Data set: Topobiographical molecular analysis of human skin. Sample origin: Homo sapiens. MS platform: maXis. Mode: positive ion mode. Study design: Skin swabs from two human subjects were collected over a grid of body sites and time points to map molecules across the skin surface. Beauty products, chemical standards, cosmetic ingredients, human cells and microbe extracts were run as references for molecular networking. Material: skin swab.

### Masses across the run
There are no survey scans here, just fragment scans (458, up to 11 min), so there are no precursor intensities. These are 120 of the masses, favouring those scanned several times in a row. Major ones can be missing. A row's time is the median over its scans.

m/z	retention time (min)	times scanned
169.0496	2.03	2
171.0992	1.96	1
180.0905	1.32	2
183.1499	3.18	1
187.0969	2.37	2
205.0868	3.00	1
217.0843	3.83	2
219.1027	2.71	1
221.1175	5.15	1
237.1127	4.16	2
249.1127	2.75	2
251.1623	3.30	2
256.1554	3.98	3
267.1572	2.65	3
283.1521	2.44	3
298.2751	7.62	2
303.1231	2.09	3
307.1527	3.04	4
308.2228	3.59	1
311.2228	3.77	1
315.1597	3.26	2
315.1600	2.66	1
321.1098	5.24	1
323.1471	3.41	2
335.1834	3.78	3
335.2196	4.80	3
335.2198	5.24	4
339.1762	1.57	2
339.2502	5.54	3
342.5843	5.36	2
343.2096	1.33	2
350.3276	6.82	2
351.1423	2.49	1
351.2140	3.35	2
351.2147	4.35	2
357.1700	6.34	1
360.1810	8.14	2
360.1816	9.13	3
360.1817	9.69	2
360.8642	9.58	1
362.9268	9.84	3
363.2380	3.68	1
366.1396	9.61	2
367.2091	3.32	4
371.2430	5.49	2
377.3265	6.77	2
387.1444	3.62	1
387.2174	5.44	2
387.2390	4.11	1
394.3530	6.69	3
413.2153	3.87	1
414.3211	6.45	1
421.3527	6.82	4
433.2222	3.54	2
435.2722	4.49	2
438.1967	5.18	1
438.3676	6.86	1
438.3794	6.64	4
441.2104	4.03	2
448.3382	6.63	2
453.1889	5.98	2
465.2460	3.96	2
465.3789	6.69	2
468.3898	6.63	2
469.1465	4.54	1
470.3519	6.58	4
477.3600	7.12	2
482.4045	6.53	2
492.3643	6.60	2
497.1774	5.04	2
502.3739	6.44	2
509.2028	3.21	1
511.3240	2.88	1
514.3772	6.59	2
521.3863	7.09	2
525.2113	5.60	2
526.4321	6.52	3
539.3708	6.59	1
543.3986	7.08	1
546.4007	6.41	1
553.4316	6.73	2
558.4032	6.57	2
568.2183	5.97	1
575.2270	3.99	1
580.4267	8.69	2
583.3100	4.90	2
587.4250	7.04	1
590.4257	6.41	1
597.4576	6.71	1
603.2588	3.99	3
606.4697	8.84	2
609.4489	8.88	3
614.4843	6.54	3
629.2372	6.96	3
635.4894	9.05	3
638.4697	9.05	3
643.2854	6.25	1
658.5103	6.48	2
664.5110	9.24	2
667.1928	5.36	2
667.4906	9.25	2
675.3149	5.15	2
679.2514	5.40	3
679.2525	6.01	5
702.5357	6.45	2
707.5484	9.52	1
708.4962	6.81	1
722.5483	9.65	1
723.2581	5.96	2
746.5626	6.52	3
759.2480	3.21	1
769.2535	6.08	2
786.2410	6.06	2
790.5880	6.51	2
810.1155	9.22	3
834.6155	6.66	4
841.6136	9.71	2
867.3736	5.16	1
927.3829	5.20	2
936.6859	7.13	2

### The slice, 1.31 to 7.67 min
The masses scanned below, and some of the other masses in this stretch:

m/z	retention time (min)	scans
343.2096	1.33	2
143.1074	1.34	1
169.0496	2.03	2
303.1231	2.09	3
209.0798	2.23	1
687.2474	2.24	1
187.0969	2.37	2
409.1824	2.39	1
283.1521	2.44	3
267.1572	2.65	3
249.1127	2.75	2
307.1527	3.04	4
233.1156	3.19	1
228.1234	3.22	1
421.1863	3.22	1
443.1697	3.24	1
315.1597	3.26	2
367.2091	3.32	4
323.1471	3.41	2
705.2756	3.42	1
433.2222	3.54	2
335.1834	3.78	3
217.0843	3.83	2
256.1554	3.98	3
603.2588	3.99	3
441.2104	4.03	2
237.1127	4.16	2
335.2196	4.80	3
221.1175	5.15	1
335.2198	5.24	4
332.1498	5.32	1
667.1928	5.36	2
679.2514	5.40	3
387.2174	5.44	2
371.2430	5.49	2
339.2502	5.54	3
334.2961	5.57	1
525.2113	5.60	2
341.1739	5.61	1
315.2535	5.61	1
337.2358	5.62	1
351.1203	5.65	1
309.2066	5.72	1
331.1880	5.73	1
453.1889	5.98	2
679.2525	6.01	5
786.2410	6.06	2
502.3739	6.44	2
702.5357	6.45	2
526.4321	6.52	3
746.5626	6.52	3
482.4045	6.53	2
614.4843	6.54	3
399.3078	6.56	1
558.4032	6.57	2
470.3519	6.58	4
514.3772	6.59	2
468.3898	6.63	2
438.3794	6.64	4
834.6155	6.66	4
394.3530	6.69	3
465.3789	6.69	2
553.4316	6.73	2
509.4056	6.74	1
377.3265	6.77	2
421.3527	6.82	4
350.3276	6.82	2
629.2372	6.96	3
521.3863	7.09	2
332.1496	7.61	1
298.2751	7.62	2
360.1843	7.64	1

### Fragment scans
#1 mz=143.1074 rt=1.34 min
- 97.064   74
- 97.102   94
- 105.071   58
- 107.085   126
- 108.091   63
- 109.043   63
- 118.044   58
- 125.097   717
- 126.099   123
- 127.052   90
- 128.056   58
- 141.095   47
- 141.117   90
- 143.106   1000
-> Ion C8H15O2+, likely [M+H]+ of C8H14O2; structure open. This scan alone may not settle the call. Estimated probability 0.78.
Ranked candidates for C8H14O2 [M+H]+: gamma-Octanolactone, CCCCC1CCC(=O)O1: 7%; 3,6-Octanedione, CCC(=O)CCC(=O)CC: 3%; 6-methylheptane-2,5-dione, CC(=O)CCC(=O)C(C)C: 3%; other: 87%
Annotated peaks: m/z 97.064 C6H9O+ (C2H6O lost); m/z 97.102 C7H13+ (CH2O2 lost); m/z 107.085 C8H11+ (2 H2O lost); m/z 125.097 C8H13O+ (H2O lost); m/z 143.106 precursor

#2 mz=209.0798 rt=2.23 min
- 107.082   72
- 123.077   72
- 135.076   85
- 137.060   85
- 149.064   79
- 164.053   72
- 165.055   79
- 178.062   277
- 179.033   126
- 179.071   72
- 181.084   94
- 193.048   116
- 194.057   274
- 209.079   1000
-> Best ion formula, uncertain: C11H13O4+. Estimated probability 0.86.
Annotated peaks: m/z 137.060 C8H9O2+ (C3H4O2 lost); m/z 165.055 C9H9O3+ (C2H4O lost); m/z 179.033 C9H7O4+ (C2H6 lost); m/z 179.071 C10H11O3+ (CH2O lost); m/z 181.084 C10H13O3+ (CO lost); m/z 193.048 C10H9O4+ (CH4 lost); m/z 209.079 precursor

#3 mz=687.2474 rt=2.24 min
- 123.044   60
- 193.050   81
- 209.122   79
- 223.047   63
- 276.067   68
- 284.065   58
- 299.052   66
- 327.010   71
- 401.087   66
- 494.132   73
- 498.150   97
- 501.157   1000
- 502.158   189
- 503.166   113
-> Ion C36H40NaO12+, likely [2M+Na]+ of C18H20O6; structure open. This ion alone may not settle the call. Estimated probability 0.71.
Annotated peaks: m/z 123.044 C7H7O2+; m/z 193.050 C10H9O4+; m/z 401.087 C20H17O9+; m/z 501.157 C29H25O8+

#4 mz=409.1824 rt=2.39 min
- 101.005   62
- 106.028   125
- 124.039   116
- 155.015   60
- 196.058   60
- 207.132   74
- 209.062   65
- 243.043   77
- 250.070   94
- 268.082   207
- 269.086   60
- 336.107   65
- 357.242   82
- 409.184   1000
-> Best ion formula, uncertain: C19H30NaO8+. This ion alone may not settle the call.

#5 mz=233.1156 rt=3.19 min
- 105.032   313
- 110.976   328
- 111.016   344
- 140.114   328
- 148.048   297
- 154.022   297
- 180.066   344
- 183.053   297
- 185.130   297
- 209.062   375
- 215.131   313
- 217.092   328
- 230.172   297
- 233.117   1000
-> Composition C12H18NaO3+; not identified further. This ion alone may not settle the call.

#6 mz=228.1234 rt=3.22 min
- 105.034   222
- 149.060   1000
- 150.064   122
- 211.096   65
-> Likely 2-(2-Hydroxyethoxy)ethyl benzoate, O=C(OCCOCCO)c1ccccc1 (C11H14O4, [M+NH4]+). Estimated probability 0.82.
Ranked candidates for C11H14O4 [M+NH4]+: 2-(2-Hydroxyethoxy)ethyl benzoate, O=C(OCCOCCO)c1ccccc1: 82%; other: 18%
Annotated peaks: m/z 105.034 C7H5O+ benzoyl; m/z 149.060 C9H9O2+; m/z 211.096 C11H15O4+ (NH3 lost)

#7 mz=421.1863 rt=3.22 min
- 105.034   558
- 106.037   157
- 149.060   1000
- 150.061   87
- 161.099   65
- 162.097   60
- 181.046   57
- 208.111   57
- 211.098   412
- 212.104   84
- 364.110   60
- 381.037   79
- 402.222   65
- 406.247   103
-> Comes out with scan 6, and together they fit one molecule, C11H14O4, as [M+NH4]+ there and [2M+H]+ here. Likely 2-(2-Hydroxyethoxy)ethyl benzoate, O=C(OCCOCCO)c1ccccc1 (C11H14O4, [2M+H]+). This ion alone may not settle the call. Estimated probability 0.71.
Annotated peaks: m/z 105.034 C7H5O+ benzoyl; m/z 149.060 C9H9O2+; m/z 211.098 C11H15O4+

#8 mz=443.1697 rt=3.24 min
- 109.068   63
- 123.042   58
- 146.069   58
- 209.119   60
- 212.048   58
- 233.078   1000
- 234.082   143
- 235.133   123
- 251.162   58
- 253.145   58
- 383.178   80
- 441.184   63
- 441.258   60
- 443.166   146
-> Elutes with scan 6, and the two masses fit one molecule, C11H14O4, as [M+NH4]+ there and [2M+Na]+ here. That would make the ion C22H28NaO8+.
Annotated peaks: m/z 235.133 C14H19O3+; m/z 443.166 precursor

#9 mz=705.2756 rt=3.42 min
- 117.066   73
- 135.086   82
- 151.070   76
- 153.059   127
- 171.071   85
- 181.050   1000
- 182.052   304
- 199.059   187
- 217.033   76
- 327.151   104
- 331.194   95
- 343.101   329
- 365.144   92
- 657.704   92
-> Ion C35H45O15+, likely [M+H]+ of C35H44O15; structure open. Estimated probability 0.83. Class: Lignan glycosides. This scan alone may not settle the call.
Ranked candidates for C35H44O15 [M+H]+: COc1cc(CC(CO)C(CO)Cc2ccc(OC3OC(COC(=O)c4cc(OC)c(O)c(OC)c4)C(O)C(O)C3O)c(OC)c2)ccc1O (in silico): 15%; other: 85%
Annotated peaks: m/z 181.050 C9H9O4+; m/z 199.059 C9H11O5+; m/z 217.033 C8H9O7+; m/z 343.101 C15H19O9+; m/z 365.144 C15H25O10+

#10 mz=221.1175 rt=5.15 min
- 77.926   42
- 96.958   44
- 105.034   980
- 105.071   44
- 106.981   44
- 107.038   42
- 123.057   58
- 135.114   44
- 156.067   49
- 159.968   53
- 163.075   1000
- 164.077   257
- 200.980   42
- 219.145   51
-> Best ion formula, uncertain: C13H17O3+. This scan alone may not settle the call. Estimated probability 0.87.
Annotated peaks: m/z 105.034 C7H5O+; m/z 105.071 C8H9+; m/z 163.075 C10H11O2+ (C3H6O lost)

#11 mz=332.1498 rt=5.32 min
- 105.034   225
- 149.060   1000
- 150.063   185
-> [M+NH4]+ of C18H18O5; probably Diethylene glycol dibenzoate, O=C(OCCOCCOC(=O)c1ccccc1)c1ccccc1 or a near isomer. Estimated probability 0.88. Class: Benzene and substituted derivatives.
Ranked candidates for C18H18O5 [M+NH4]+: Diethylene glycol dibenzoate, O=C(OCCOCCOC(=O)c1ccccc1)c1ccccc1: 48%; other: 52%
Annotated peaks: m/z 105.034 C7H5O+; m/z 149.060 C9H9O2+

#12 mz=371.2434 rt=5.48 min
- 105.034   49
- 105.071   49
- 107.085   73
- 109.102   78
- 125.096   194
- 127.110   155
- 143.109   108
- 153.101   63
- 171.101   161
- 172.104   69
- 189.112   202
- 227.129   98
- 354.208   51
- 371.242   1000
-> Best ion formula, uncertain: C20H35O6+. This scan alone may not settle the call.

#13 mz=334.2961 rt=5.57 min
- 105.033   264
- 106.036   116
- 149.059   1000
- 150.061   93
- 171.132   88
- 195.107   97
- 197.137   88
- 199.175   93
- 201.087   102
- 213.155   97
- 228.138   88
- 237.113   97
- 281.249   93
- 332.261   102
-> Best ion formula, uncertain: C18H40NO4+. This scan alone may not settle the call.

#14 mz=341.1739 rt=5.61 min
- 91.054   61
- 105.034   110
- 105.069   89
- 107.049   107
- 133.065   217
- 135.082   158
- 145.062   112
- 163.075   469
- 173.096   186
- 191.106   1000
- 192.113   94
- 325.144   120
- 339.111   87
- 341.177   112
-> Likely Bisphenol A diglycidyl ether, CC(C)(c1ccc(OCC2CO2)cc1)c1ccc(OCC2CO2)cc1 (C21H24O4, [M+H]+). Estimated probability 0.78.
Ranked candidates for C21H24O4 [M+H]+: Bisphenol A diglycidyl ether, CC(C)(c1ccc(OCC2CO2)cc1)c1ccc(OCC2CO2)cc1: 78%; CCC(c1ccc(OCC2CO2)cc1)c1ccc(OCC2CO2)cc1: 3%; other: 19%
Annotated peaks: m/z 91.054 C7H7+; m/z 105.034 C7H5O+; m/z 105.069 C8H9+; m/z 107.049 C7H7O+; m/z 133.065 C9H9O+; m/z 145.062 C10H9O+; m/z 163.075 C10H11O2+; m/z 173.096 C12H13O+; m/z 191.106 C12H15O2+; m/z 325.144 C20H21O4+ (CH4 lost); m/z 341.177 precursor

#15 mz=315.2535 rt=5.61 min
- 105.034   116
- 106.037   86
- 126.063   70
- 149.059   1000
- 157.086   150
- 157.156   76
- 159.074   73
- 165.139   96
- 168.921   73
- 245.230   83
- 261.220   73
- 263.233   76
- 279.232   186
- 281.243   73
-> Best ion formula, uncertain: C18H35O4+.

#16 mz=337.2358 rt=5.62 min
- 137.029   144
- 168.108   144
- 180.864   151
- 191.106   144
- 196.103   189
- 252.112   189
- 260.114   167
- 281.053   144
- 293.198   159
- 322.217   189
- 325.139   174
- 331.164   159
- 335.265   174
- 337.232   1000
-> Best ion formula, uncertain: C18H34NaO4+. This ion alone may not settle the call.

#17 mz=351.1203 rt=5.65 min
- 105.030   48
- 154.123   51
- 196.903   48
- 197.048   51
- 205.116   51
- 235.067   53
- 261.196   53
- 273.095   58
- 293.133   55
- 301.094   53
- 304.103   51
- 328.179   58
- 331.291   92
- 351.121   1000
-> Best ion formula, uncertain: C19H20NaO5+. This ion alone may not settle the call.

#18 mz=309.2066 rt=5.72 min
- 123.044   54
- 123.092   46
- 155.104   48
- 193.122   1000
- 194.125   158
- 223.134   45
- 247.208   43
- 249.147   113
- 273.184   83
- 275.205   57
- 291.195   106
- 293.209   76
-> Best ion formula, uncertain: C18H29O4+. Estimated probability 0.65.
Annotated peaks: m/z 123.044 C7H7O2+; m/z 193.122 C12H17O2+; m/z 223.134 C13H19O3+ (C5H10O lost); m/z 249.147 C15H21O3+ (C3H8O lost); m/z 273.184 C18H25O2+ (2 H2O lost); m/z 291.195 C18H27O3+ (H2O lost)

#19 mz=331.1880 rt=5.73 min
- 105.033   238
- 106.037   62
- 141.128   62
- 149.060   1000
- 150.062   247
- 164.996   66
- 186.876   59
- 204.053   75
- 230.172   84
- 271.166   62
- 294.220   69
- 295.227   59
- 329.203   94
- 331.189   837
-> [M+Na]+ of C18H28O4; best candidate, uncertain: 2-(2-heptoxyethoxy)ethyl benzoate, CCCCCCCOCCOCCOC(=O)c1ccccc1. Estimated probability 0.54.
Ranked candidates for C18H28O4 [M+Na]+: 2-(2-heptoxyethoxy)ethyl benzoate, CCCCCCCOCCOCCOC(=O)c1ccccc1: 54%; other: 46%
Annotated peaks: m/z 105.033 C7H5O+; m/z 141.128 C9H17O+; m/z 149.060 C9H9O2+; m/z 271.166 C16H24NaO2+ (C2H4O2 lost); m/z 331.189 precursor

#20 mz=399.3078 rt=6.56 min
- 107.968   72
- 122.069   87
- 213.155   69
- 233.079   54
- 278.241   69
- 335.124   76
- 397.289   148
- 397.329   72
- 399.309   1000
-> Best ion formula, uncertain: C21H44NaO5+. This ion alone may not settle the call.

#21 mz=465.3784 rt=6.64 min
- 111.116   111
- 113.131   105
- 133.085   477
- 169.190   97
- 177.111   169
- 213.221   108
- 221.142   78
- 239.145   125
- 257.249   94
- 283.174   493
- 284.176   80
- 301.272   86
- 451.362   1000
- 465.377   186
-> Best ion formula, uncertain: C25H53O7+. Estimated probability 0.57.
Ranked candidates for C25H52O7 [M+H]+: CCCCCCCCCCCCCOCCOCCOCCOCCOCCOCCO: 29%; CCCCCCCCC(CCCC)OCCOCCOCCOCCOCCOCCO: 6%; CCCCCCCC(CCCCC)OCCOCCOCCOCCOCCOCCO: 6%; CCCCCCC(CCCCC)COCCOCCOCCOCCOCCOCCO: 4%; other: 55%
Annotated peaks: m/z 111.116 C8H15+; m/z 113.131 C8H17+; m/z 213.221 C14H29O+; m/z 239.145 C10H23O6+; m/z 283.174 C12H27O7+; m/z 301.272 C18H37O3+; m/z 451.362 C24H51O7+ (CH2 lost); m/z 465.377 precursor

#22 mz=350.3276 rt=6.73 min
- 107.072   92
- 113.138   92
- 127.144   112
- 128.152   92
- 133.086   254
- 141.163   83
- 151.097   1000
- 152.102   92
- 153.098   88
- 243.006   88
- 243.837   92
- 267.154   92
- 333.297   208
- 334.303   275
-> Ion C19H44NO4+, likely [M+NH4]+ of C19H40O4; structure open. Estimated probability 0.81. Class: Organooxygen compounds. This scan alone may not settle the call.
Annotated peaks: m/z 141.163 C10H21+; m/z 151.097 C6H15O4+; m/z 333.297 C19H41O4+ (NH3 lost)

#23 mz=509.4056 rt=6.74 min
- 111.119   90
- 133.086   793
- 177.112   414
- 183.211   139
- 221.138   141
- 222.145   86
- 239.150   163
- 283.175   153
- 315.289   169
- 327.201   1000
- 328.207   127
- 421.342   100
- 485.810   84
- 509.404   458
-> Ion C27H57O8+, likely [M+H]+ of C27H56O8; structure open. This scan alone may not settle the call. Estimated probability 0.79.
Ranked candidates for C27H56O8 [M+H]+: CCCCCCCCCCCCCOCCOCCOCCOCCOCCOCCOCCO: 20%; CC(C)CCCCCCCCCCOCCOCCOCCOCCOCCOCCOCCO: 8%; other: 72%
Annotated peaks: m/z 183.211 C13H27+; m/z 239.150 C10H23O6+; m/z 283.175 C12H27O7+; m/z 315.289 C19H39O3+; m/z 327.201 C14H31O8+; m/z 509.404 precursor

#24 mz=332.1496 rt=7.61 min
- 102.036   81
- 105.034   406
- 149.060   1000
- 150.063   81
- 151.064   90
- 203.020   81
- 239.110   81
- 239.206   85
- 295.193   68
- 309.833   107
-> [M+NH4]+ of C18H18O5; probably Diethylene glycol dibenzoate, O=C(OCCOCCOC(=O)c1ccccc1)c1ccccc1 or a near isomer. Estimated probability 0.85. Class: Benzene and substituted derivatives.
Ranked candidates for C18H18O5 [M+NH4]+: Diethylene glycol dibenzoate, O=C(OCCOCCOC(=O)c1ccccc1)c1ccccc1: 47%; other: 53%
Annotated peaks: m/z 105.034 C7H5O+; m/z 149.060 C9H9O2+

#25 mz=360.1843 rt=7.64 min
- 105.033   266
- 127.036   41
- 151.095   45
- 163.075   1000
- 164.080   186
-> [M+NH4]+ of C20H22O5; probably Di(propylene glycol) dibenzoate, CC(COCC(C)OC(=O)c1ccccc1)OC(=O)c1ccccc1 or a near isomer. Estimated probability 0.82. Class: Benzene and substituted derivatives.
Ranked candidates for C20H22O5 [M+NH4]+: Di(propylene glycol) dibenzoate, CC(COCC(C)OC(=O)c1ccccc1)OC(=O)c1ccccc1: 34%; 2-(2-benzoyloxypropoxy)propyl benzoate, CC(COC(=O)c1ccccc1)OCC(C)OC(=O)c1ccccc1: 14%; 2-(1-benzoyloxypropan-2-yloxy)propyl benzoate, CC(COC(=O)c1ccccc1)OC(C)COC(=O)c1ccccc1: 6%; 3-(3-benzoyloxypropoxy)propyl benzoate, O=C(OCCCOCCCOC(=O)c1ccccc1)c1ccccc1: 4%; other: 42%
Annotated peaks: m/z 105.033 C7H5O+; m/z 151.095 C6H15O4+; m/z 163.075 C10H11O2+

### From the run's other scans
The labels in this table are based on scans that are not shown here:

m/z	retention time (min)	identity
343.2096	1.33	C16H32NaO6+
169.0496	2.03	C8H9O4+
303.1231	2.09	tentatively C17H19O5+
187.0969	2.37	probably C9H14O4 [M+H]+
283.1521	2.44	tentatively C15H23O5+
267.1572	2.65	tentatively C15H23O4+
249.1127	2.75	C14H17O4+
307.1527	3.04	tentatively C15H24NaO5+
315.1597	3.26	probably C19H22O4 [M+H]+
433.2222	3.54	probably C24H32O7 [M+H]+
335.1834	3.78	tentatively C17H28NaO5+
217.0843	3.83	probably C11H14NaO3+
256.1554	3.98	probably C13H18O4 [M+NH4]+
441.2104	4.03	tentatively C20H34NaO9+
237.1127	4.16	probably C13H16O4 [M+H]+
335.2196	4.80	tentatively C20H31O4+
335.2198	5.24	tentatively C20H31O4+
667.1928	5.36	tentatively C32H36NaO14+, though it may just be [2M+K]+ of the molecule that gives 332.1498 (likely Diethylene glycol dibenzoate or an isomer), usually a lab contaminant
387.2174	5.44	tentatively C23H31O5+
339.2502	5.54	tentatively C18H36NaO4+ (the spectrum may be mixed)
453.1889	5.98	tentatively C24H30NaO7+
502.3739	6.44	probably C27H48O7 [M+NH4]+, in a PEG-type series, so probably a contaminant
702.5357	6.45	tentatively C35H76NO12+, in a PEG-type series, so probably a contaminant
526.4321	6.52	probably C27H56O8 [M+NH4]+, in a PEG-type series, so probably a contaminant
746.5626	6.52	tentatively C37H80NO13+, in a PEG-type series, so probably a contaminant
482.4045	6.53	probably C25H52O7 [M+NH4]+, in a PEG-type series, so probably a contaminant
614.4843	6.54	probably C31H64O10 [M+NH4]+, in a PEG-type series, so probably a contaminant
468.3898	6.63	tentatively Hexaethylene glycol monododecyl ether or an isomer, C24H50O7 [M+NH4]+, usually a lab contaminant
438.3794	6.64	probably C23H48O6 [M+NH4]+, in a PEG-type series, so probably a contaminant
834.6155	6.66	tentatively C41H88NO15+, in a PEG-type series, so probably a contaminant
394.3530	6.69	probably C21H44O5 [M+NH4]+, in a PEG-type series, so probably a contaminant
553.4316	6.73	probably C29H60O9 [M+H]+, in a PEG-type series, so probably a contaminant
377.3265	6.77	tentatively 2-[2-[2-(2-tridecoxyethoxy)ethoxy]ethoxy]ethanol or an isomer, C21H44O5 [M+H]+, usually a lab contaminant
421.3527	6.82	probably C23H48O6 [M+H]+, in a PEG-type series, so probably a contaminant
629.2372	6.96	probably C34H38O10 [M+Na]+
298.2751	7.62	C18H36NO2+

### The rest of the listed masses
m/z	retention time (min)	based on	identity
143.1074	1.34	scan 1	probably C8H14O2 [M+H]+
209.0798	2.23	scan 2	tentatively C11H13O4+
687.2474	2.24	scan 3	probably C18H20O6 [2M+Na]+
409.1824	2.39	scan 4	tentatively C19H30NaO8+
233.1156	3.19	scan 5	probably C12H18NaO3+
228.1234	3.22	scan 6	likely 2-(2-Hydroxyethoxy)ethyl benzoate, C11H14O4 [M+NH4]+, usually a lab contaminant
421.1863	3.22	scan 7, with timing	probably [2M+H]+ of the molecule that gives 228.1234 (likely 2-(2-Hydroxyethoxy)ethyl benzoate), usually a lab contaminant
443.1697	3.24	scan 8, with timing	probably [2M+Na]+ of the molecule that gives 228.1234 (likely 2-(2-Hydroxyethoxy)ethyl benzoate), usually a lab contaminant
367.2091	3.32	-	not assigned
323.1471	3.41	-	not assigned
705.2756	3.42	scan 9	probably C35H44O15 [M+H]+
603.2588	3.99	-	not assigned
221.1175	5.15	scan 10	tentatively C13H17O3+
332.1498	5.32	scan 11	likely Diethylene glycol dibenzoate or an isomer, C18H18O5 [M+NH4]+, usually a lab contaminant
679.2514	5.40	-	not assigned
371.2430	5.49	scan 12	tentatively C20H35O6+
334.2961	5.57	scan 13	tentatively C18H40NO4+
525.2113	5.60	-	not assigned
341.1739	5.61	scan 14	likely Bisphenol A diglycidyl ether, C21H24O4 [M+H]+, usually a lab contaminant
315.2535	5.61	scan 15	tentatively C18H35O4+
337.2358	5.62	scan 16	tentatively C18H34NaO4+
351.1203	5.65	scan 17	tentatively C19H20NaO5+
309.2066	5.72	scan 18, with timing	probably [M+H]+ of the molecule that gives 331.1880 (tentatively 2-(2-heptoxyethoxy)ethyl benzoate), usually a lab contaminant
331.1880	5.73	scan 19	tentatively 2-(2-heptoxyethoxy)ethyl benzoate, C18H28O4 [M+Na]+, usually a lab contaminant
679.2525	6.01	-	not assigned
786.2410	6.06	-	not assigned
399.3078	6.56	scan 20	tentatively C21H44NaO5+
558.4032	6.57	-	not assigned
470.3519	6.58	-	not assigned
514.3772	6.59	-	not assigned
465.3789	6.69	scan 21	tentatively C25H53O7+, in a PEG-type series, so probably a contaminant
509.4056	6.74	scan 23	probably C27H56O8 [M+H]+, in a PEG-type series, so probably a contaminant
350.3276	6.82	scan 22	probably C19H40O4 [M+NH4]+, in a PEG-type series, so probably a contaminant
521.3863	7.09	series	likely a PEG-type polymer or detergent, one of a series 44.026 Da apart in neutral mass
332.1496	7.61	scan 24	likely Diethylene glycol dibenzoate or an isomer, C18H18O5 [M+NH4]+, usually a lab contaminant
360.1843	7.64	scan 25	likely Di(propylene glycol) dibenzoate or an isomer, C20H22O5 [M+NH4]+, usually a lab contaminant

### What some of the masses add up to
- At 3.22 min, 3 masses probably come from one molecule, likely 2-(2-Hydroxyethoxy)ethyl benzoate (C11H14O4), usually a lab contaminant: 228.1234 [M+NH4]+, 421.1863 [2M+H]+ and 443.1697 [2M+Na]+.
- At 5.73 min, 2 masses probably come from one molecule, tentatively 2-(2-heptoxyethoxy)ethyl benzoate (C18H28O4), usually a lab contaminant: 331.1880 [M+Na]+ and 309.2066 [M+H]+.